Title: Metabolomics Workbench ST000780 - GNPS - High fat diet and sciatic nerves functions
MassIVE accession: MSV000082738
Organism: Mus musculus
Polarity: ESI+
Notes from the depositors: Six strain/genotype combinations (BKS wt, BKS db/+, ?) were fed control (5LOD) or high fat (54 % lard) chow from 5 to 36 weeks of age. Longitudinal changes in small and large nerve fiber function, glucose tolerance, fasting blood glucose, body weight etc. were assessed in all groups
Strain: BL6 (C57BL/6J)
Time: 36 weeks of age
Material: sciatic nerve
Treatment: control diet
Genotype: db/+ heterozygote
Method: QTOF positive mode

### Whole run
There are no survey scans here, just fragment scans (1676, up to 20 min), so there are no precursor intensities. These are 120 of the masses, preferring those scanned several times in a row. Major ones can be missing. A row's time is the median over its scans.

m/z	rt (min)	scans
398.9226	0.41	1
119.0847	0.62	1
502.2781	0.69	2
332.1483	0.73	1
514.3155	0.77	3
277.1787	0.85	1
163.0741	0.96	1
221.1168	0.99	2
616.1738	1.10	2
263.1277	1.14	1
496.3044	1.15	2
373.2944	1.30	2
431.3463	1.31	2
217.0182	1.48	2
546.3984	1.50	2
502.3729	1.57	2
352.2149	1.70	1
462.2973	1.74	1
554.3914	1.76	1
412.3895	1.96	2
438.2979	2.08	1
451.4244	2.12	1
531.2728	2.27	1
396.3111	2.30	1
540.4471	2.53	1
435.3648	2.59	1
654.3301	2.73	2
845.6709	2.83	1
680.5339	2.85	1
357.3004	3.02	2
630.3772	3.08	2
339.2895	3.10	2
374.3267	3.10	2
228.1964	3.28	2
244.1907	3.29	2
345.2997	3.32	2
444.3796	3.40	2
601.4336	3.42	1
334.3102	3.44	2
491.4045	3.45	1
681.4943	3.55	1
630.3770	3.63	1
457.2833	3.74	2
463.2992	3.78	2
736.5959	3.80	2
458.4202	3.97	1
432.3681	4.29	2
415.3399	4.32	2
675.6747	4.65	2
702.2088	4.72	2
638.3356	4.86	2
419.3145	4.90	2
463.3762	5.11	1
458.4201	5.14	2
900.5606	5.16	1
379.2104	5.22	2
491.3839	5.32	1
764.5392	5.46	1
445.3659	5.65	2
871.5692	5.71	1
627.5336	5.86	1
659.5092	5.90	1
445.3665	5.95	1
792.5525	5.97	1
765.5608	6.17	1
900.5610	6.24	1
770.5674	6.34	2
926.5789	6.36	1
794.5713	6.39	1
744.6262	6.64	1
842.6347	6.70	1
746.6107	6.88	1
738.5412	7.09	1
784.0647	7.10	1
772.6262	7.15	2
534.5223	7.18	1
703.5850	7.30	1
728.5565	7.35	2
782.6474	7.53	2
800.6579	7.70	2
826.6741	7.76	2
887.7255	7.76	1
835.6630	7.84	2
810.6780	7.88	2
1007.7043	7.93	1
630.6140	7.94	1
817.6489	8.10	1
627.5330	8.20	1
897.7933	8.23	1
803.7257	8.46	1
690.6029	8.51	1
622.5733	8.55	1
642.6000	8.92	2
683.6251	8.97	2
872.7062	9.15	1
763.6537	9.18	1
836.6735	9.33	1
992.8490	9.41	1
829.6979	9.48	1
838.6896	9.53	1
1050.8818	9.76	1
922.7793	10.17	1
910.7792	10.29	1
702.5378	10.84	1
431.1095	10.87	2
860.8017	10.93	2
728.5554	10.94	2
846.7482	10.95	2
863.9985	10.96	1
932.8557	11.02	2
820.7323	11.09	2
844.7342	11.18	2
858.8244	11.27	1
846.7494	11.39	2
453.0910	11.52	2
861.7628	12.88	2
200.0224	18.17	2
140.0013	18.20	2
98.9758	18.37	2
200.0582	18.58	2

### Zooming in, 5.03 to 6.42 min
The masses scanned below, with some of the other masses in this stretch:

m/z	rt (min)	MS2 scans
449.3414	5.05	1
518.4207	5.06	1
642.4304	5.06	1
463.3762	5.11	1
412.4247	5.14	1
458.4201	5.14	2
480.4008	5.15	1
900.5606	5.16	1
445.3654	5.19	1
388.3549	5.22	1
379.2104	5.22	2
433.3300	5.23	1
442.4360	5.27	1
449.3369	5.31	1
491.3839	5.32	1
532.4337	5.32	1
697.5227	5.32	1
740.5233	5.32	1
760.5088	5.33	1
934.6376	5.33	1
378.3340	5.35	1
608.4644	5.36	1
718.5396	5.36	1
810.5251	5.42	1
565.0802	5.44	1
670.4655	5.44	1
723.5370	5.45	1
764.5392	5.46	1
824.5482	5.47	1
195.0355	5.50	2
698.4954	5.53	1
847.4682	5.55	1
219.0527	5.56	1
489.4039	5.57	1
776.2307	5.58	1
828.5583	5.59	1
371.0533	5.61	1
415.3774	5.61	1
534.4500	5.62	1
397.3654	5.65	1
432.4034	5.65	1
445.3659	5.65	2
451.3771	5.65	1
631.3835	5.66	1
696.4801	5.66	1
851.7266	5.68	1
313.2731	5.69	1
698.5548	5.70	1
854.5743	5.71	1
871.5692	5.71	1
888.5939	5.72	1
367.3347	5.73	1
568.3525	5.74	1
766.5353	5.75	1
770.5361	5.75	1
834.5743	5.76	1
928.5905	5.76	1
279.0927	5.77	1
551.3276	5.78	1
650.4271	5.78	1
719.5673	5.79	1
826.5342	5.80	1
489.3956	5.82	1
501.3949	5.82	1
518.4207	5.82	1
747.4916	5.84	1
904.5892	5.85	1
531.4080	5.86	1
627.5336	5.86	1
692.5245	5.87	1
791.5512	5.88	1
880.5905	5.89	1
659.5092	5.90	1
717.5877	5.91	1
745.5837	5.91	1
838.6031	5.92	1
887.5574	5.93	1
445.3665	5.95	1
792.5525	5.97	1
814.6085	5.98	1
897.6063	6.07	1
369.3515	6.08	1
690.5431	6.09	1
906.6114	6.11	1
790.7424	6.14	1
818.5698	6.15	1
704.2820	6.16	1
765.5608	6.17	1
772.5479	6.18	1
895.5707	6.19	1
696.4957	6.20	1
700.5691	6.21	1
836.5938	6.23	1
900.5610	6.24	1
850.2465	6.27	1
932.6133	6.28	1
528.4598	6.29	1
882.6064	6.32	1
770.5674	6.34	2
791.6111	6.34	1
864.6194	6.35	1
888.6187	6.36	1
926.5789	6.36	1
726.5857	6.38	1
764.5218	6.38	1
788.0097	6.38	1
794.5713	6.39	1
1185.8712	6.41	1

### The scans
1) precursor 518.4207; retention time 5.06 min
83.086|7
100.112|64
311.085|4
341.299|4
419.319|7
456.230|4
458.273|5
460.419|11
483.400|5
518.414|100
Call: By mass alone: 100.112 C6H14N+, 83.086 C6H11+. Ranked ion formulas (unconfirmed): C29H60NO4S+, score 0.09.

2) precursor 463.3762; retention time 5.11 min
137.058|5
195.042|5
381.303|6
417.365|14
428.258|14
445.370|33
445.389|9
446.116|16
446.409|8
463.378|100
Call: Ion formula probably C27H52NaO4+. Another ion of the same compound would help confirm this.

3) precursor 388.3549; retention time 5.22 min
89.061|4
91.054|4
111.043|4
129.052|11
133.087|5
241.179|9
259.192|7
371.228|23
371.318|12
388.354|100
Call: By mass alone: 91.054 C7H7+, 89.061 C4H9O2+.

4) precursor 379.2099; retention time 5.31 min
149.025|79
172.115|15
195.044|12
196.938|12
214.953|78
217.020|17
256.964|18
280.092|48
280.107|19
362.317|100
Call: Unknown.

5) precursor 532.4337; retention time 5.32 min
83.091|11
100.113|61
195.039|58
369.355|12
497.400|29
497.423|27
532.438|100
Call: Losses from the precursor: H2O + NH3 to 497.400. By mass alone: 100.113 C6H14N+.

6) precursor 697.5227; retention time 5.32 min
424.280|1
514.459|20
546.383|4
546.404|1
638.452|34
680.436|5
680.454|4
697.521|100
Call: Likely the lipid SM 32:1;O2 (C37H75N2O6P, [M+Na]+). Confidence 0.86.
Peaks: 697.521 = C37H75N2NaO6P+ precursor; 638.452 = C34H66NNaO6P+ (loss of C3H9N)

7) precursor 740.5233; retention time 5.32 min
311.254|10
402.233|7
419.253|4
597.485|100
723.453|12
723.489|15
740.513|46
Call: C41H75NO8P+; most likely C41H71O8P as [M+NH4]+. No structure assigned. Confidence 0.79.
Ranked candidates for C41H71O8P [M+NH4]+: 0.11 CCCCCC=CCC=CCC=CCC=CCCCC(=O)OC(COC(=O)CCCCCCCC=CCCCCCC)COP(=O)(O)OCC (in silico); 0.07 CCC=CCC=CCC=CCC=CCCCCC(=O)OC(COC(=O)CCCCCCCC=CCCCCCCCC)COP(=O)(O)OCC; 0.82 other

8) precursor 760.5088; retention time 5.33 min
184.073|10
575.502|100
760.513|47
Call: Ion formula probably C40H75NO10P+. Confidence 0.87. Likely class: Glycerophospholipids.
Peaks: 760.513 = C40H75NO10P+ precursor; 575.502 = C37H67O4+; 184.073 = C5H15NO4P+

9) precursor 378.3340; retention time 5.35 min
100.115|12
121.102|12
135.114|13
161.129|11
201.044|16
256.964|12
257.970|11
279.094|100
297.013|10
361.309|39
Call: Ion formula probably C24H44NO2+. Some main peaks are unassigned, so the spectrum may be mixed.

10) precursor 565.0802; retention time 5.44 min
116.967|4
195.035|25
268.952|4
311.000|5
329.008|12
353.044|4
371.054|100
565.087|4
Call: Ranked ion formulas (unconfirmed): C27H22N2O8PS+, score 0.13.

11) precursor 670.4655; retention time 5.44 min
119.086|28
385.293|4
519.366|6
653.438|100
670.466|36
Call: C40H64NO7+; most likely C40H60O7 as [M+NH4]+. No structure assigned. Confidence 0.78.
Peaks: 670.466 = C40H64NO7+ precursor; 653.438 = C40H61O7+ (loss of NH3); 519.366 = C31H51O6+; 119.086 = C9H11+

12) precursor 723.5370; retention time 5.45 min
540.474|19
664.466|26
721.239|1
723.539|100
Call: A weak lead: SM 34:2;O2, C39H77N2O6P, [M+Na]+. Confidence 0.55.
Peaks: 723.539 = C39H77N2NaO6P+ precursor; 664.466 = C36H68NNaO6P+ (loss of C3H9N)

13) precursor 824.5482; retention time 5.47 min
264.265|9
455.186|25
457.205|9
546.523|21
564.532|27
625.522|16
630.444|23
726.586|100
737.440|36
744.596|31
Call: C42H82NO12S+; most likely C42H81NO12S as [M+H]+. No structure assigned. Confidence 0.79.
Peaks: 744.596 = C42H82NO9+ (loss of SO3); 726.586 = C42H80NO8+ (loss of H2O4S); 630.444 = C30H64NO12+; 564.532 = C36H70NO3+; 546.523 = C36H68NO2+

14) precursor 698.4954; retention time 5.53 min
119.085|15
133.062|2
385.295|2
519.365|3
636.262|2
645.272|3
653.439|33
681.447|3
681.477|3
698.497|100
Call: Losses from the precursor: C2H7N to 653.439. By mass alone: 119.085 C9H11+.

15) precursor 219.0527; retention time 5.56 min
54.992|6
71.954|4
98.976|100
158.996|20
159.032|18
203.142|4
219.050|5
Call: Likely metal adduct ion. Confidence 0.60.

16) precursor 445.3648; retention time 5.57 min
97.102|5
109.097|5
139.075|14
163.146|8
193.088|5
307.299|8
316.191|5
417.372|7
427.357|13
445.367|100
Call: Ion formula probably C29H49O3+.

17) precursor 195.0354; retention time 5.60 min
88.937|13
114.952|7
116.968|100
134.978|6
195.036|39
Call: Likely inorganic or metal-containing ion. Confidence 0.80.

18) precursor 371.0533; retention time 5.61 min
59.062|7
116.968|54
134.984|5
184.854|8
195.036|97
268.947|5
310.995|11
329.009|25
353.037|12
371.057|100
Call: Likely metal adduct ion. Confidence 0.78.

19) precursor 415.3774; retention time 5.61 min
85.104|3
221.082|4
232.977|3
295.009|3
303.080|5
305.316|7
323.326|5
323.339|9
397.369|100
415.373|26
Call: A weak lead: MG 22:0, C25H50O4, [M+H]+. A better scan would help confirm this. Confidence 0.54.
Peaks: 397.369 = C25H49O3+ (loss of H2O)

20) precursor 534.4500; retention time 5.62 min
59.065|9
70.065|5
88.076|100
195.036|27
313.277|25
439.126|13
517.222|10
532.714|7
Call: Ion formula probably C33H60NO4+. Confidence 0.72.
Peaks: 313.277 = C22H35N+•; 88.076 = C4H10NO+; 70.065 = C4H8N+

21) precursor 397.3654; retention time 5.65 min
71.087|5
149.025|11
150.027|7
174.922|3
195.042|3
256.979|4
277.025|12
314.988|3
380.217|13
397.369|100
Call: Ion formula probably C25H49O3+. Another ion of the same compound would help confirm this.

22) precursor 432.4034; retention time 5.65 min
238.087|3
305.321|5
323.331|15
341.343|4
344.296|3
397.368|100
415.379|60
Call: Comes out with scan 19, and together they fit one molecule, C25H50O4, as [M+H]+ there and [M+NH4]+ here. A weak lead: MG 22:0, C25H50O4, [M+NH4]+. Confidence 0.66.
Peaks: 415.379 = C25H51O4+ (loss of NH3); 397.368 = C25H49O3+ (loss of H2O + NH3); 323.331 = C22H43O+; 305.321 = C22H41+

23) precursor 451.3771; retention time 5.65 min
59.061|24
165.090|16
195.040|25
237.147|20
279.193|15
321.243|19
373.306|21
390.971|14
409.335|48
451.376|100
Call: By mass alone: 59.061 C2H7N2+.

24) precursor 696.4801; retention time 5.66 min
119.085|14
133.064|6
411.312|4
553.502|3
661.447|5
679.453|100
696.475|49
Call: Losses from the precursor: NH3 to 679.453. By mass alone: 119.085 C9H11+.

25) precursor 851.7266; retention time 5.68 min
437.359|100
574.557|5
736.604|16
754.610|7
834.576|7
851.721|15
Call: Elutes with scan 19, and together they fit one molecule, C25H50O4, as [M+H]+ there and [2M+Na]+ here. A weak lead: MG 22:0, C25H50O4, [2M+Na]+. Another ion of the same compound would help confirm this. Confidence 0.60.

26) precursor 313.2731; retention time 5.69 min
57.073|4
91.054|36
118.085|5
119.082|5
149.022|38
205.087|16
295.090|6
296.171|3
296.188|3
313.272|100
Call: The ion is C19H37O3+. A better scan would help confirm this.

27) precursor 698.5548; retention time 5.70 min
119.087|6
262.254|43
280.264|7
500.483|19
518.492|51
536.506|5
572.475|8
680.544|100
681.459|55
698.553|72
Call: A weak lead: HexCer 34:2;O2, C40H75NO8, [M+H]+. Confidence 0.50.
Peaks: 698.553 = C40H76NO8+ precursor; 680.544 = C40H74NO7+ (loss of H2O); 536.506 = C34H66NO3+; 518.492 = C34H64NO2+; 500.483 = C34H62NO+; 280.264 = C18H34NO+; 262.254 = C18H32N+

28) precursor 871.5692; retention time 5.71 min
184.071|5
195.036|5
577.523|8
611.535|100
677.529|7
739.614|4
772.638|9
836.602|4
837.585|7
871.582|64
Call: C47H84O12P+; most likely C47H83O12P as [M+H]+. No structure assigned. Confidence 0.84. Likely class: Glycerophospholipids.
Peaks: 677.529 = C41H74O5P+; 577.523 = C37H69O4+

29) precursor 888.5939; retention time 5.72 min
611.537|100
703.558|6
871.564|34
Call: Comes out with scan 28, and the two masses fit one molecule, C47H83O12P, as [M+H]+ there and [M+NH4]+ here. So this ion is probably C47H87NO12P+.
Peaks: 871.564 = C47H84O12P+ (loss of NH3); 611.537 = C41H71O3+

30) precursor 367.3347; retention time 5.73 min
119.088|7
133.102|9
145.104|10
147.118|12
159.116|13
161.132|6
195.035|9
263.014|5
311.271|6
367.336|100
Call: The ion is C27H43+.

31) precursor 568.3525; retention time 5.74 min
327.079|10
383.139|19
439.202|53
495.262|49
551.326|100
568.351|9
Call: C34H51NO4P+; most likely C34H47O4P as [M+NH4]+. No structure assigned. Confidence 0.90.
Peaks: 568.351 = C34H51NO4P+ precursor; 551.326 = C34H48O4P+ (loss of NH3); 439.202 = C26H32O4P+; 383.139 = C22H24O4P+; 327.079 = C18H16O4P+
Ranked candidates for C34H47O4P [M+NH4]+: 0.22 bis(2,4-ditert-butylphenyl) phenyl phosphate, CC(C)(C)c1ccc(OP(=O)(Oc2ccccc2)Oc2ccc(C(C)(C)C)cc2C(C)(C)C)c(C(C)(C)C)c1; 0.12 CC(C)(C)c1ccc(OP(=O)(Oc2ccc(C(C)(C)C)cc2)Oc2ccc(C(C)(C)C)cc2C(C)(C)C)cc1 (in silico); 0.66 other

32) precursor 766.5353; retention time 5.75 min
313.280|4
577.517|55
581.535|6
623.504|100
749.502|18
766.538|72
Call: Ion formula probably C43H77NO8P+. Confidence 0.65.
Peaks: 766.538 = C43H77NO8P+ precursor; 577.517 = C37H69O4+

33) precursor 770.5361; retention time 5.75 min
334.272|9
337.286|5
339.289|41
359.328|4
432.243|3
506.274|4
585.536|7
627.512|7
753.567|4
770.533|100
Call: Ion formula probably C42H77NO9P+. Confidence 0.79. Likely class: Glycerophospholipids. A better scan would help confirm this.
Peaks: 770.533 = C42H77NO9P+ precursor; 627.512 = C37H72O5P+; 585.536 = C36H74O3P+; 339.289 = C21H39O3+; 337.286 = C18H42O3P+; 334.272 = C21H36NO2+

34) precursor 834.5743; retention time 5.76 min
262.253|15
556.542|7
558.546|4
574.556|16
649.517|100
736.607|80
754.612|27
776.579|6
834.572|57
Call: Likely the lipid SHexCer 38:2;O2 (C44H83NO11S, [M+H]+). Confidence 0.75.
Peaks: 834.572 = C44H84NO11S+ precursor; 736.607 = C44H82NO7+ (loss of H2O4S); 649.517 = C43H69O4+; 574.556 = C38H72NO2+; 262.253 = C18H32N+

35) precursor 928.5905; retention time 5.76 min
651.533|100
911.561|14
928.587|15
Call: A weak lead: PI 40:6, C49H83O13P, [M+NH4]+. Confidence 0.58.
Peaks: 928.587 = C49H87NO13P+ precursor; 911.561 = C49H84O13P+ (loss of NH3)

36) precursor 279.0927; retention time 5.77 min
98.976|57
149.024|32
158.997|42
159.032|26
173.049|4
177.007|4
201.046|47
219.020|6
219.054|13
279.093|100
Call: The ion is C18H16OP+. Some main peaks are unassigned, so the spectrum may be mixed.

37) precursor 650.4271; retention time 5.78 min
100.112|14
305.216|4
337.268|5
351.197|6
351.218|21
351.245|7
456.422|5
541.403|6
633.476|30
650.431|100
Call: By mass alone: 100.112 C6H14N+.

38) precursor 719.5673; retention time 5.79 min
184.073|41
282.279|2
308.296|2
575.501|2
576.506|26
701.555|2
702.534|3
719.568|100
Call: Ion formula probably C39H80N2O7P+. Confidence 0.65.
Peaks: 719.568 = C39H80N2O7P+ precursor; 701.555 = C39H78N2O6P+ (loss of H2O); 308.296 = C20H38NO+; 282.279 = C18H36NO+; 184.073 = C5H15NO4P+

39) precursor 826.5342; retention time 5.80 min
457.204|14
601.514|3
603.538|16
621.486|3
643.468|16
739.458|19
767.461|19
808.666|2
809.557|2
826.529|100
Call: Ion formula probably C46H78NNaO8P+. Confidence 0.59.
Peaks: 826.529 = C46H78NNaO8P+ precursor; 767.461 = C43H69NaO8P+ (loss of C3H9N); 739.458 = C41H67NNaO7P+•

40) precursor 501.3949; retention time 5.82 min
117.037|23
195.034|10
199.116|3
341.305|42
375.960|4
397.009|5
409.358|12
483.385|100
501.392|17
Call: Losses from the precursor: H2O to 483.385. Ranked ion formulas (unconfirmed): C29H57O4S+, score 0.62. The first would be C29H56O4S as [M+H]+. If C29H57O4S+: assigned product ions: 483.385 C29H55O3S+, 341.305 C21H41O3+, 117.037 C5H9OS+.

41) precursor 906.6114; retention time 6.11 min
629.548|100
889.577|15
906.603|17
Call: C47H89NO13P+; most likely C47H85O13P as [M+NH4]+. No structure assigned. Confidence 0.82. Likely class: Glycerophospholipids.
Peaks: 906.603 = C47H89NO13P+ precursor; 889.577 = C47H86O13P+ (loss of NH3); 629.548 = C41H73O4+

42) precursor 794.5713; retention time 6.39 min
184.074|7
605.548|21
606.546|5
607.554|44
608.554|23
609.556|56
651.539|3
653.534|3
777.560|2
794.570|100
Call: Ion formula probably C45H81NO8P+. A better scan would help confirm this. Confidence 0.60.
Peaks: 606.546 = C38H72NO4+; 605.548 = C39H73O4+; 184.074 = C5H15NO4P+

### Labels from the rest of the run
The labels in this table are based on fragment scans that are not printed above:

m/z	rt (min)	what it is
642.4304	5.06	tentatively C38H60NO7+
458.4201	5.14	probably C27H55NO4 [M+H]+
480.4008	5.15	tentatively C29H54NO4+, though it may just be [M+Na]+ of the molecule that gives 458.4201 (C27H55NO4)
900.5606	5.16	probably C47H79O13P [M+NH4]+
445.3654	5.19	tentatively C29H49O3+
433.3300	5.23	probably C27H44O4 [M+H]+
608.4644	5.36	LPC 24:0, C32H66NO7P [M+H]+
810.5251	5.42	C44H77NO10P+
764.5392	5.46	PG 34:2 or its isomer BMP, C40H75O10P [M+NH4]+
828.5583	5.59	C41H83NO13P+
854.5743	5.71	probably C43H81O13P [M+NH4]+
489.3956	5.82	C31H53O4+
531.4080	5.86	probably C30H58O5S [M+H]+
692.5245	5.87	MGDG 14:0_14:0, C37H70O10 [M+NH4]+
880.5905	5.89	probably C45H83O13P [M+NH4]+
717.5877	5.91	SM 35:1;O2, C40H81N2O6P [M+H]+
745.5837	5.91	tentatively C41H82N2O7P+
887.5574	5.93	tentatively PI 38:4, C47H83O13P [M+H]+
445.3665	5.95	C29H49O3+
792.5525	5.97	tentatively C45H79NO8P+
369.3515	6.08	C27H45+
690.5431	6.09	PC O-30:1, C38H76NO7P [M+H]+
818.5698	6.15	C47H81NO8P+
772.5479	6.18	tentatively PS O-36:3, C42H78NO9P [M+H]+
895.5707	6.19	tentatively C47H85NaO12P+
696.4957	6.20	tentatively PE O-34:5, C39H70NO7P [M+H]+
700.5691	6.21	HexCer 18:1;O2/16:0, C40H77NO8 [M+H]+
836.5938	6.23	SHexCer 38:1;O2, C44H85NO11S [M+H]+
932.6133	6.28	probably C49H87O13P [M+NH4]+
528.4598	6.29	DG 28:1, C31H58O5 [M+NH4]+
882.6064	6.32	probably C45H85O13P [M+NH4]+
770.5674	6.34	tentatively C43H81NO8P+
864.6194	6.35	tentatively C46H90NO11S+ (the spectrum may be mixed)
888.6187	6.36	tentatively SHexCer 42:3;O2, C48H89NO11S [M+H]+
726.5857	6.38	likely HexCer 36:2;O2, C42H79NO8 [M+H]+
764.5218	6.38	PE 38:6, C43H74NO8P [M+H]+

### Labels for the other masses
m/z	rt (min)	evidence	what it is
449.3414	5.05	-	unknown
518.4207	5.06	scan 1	unknown
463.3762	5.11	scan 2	tentatively C27H52NaO4+
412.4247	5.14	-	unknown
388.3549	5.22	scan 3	unknown
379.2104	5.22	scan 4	unknown
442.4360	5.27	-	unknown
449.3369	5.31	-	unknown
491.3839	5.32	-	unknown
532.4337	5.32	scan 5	unknown
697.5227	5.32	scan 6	likely SM 32:1;O2, C37H75N2O6P [M+Na]+
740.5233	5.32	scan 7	probably C41H71O8P [M+NH4]+
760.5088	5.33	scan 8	tentatively C40H75NO10P+
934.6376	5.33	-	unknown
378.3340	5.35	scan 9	tentatively C24H44NO2+ (the spectrum may be mixed)
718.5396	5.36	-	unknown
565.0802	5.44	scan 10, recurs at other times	unknown (perhaps background, or a peak's tail)
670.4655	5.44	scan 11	probably C40H60O7 [M+NH4]+
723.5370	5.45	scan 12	tentatively SM 34:2;O2, C39H77N2O6P [M+Na]+
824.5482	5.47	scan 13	probably C42H81NO12S [M+H]+
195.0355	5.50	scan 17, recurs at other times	probably an inorganic or metal-containing ion (perhaps background, or a peak's tail)
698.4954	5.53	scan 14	unknown
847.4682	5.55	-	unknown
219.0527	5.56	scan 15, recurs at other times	probably a metal adduct ion (perhaps background, or a peak's tail)
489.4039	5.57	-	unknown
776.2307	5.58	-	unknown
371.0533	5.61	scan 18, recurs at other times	probably a metal adduct ion (perhaps background, or a peak's tail)
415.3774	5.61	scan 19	tentatively MG 22:0, C25H50O4 [M+H]+
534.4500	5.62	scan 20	tentatively C33H60NO4+
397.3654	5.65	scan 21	tentatively C25H49O3+
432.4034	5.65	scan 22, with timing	probably [M+NH4]+ of the molecule that gives 415.3774 (tentatively MG 22:0)
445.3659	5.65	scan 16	tentatively C29H49O3+
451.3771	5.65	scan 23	unknown
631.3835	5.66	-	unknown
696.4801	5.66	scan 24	unknown
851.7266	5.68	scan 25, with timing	probably [2M+Na]+ of the molecule that gives 415.3774 (tentatively MG 22:0)
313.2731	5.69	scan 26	probably C19H37O3+
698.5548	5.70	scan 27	tentatively HexCer 34:2;O2, C40H75NO8 [M+H]+
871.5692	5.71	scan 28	probably C47H83O12P [M+H]+
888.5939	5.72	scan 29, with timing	probably [M+NH4]+ of the molecule that gives 871.5692 (C47H83O12P)
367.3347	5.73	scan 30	probably C27H43+
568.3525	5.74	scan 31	probably C34H47O4P [M+NH4]+
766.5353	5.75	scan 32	tentatively C43H77NO8P+
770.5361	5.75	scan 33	tentatively C42H77NO9P+
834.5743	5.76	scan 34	likely SHexCer 38:2;O2, C44H83NO11S [M+H]+
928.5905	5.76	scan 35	tentatively PI 40:6, C49H83O13P [M+NH4]+
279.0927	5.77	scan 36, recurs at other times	probably C18H16OP+ (the spectrum may be mixed) (perhaps background, or a peak's tail)
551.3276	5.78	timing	probably [M+H]+ of the molecule that gives 568.3525 (C34H47O4P)
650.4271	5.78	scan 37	unknown
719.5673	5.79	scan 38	tentatively C39H80N2O7P+
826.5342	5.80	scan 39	tentatively C46H78NNaO8P+
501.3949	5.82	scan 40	unknown
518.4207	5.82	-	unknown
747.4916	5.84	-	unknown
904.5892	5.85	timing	probably [M+NH4]+ of the molecule that gives 887.5574 (tentatively PI 38:4)
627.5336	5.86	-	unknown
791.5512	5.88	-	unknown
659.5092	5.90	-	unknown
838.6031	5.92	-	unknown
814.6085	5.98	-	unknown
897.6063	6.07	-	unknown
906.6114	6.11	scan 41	probably C47H85O13P [M+NH4]+
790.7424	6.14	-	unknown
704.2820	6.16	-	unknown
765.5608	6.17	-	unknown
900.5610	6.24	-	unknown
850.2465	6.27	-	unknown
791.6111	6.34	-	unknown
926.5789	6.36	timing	probably [M+K]+ of the molecule that gives 888.6187 (tentatively SHexCer 42:3;O2)
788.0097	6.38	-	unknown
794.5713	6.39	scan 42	tentatively C45H81NO8P+
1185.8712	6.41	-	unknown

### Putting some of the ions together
- At 5.61 min, 3 masses probably come from one molecule, tentatively MG 22:0 (C25H50O4): 415.3774 [M+H]+, 432.4034 [M+NH4]+ and 851.7266 [2M+Na]+.
- At 5.71 min, 2 masses probably come from one molecule, C47H83O12P: 871.5692 [M+H]+ and 888.5939 [M+NH4]+.
- At 5.74 min, 2 masses probably come from one molecule, C34H47O4P: 568.3525 [M+NH4]+ and 551.3276 [M+H]+.
- At 5.93 min, 2 masses probably come from one molecule, tentatively PI 38:4 (C47H83O13P): 887.5574 [M+H]+ and 904.5892 [M+NH4]+.
- At 6.36 min, 2 masses probably come from one molecule, tentatively SHexCer 42:3;O2 (C48H89NO11S): 888.6187 [M+H]+ and 926.5789 [M+K]+.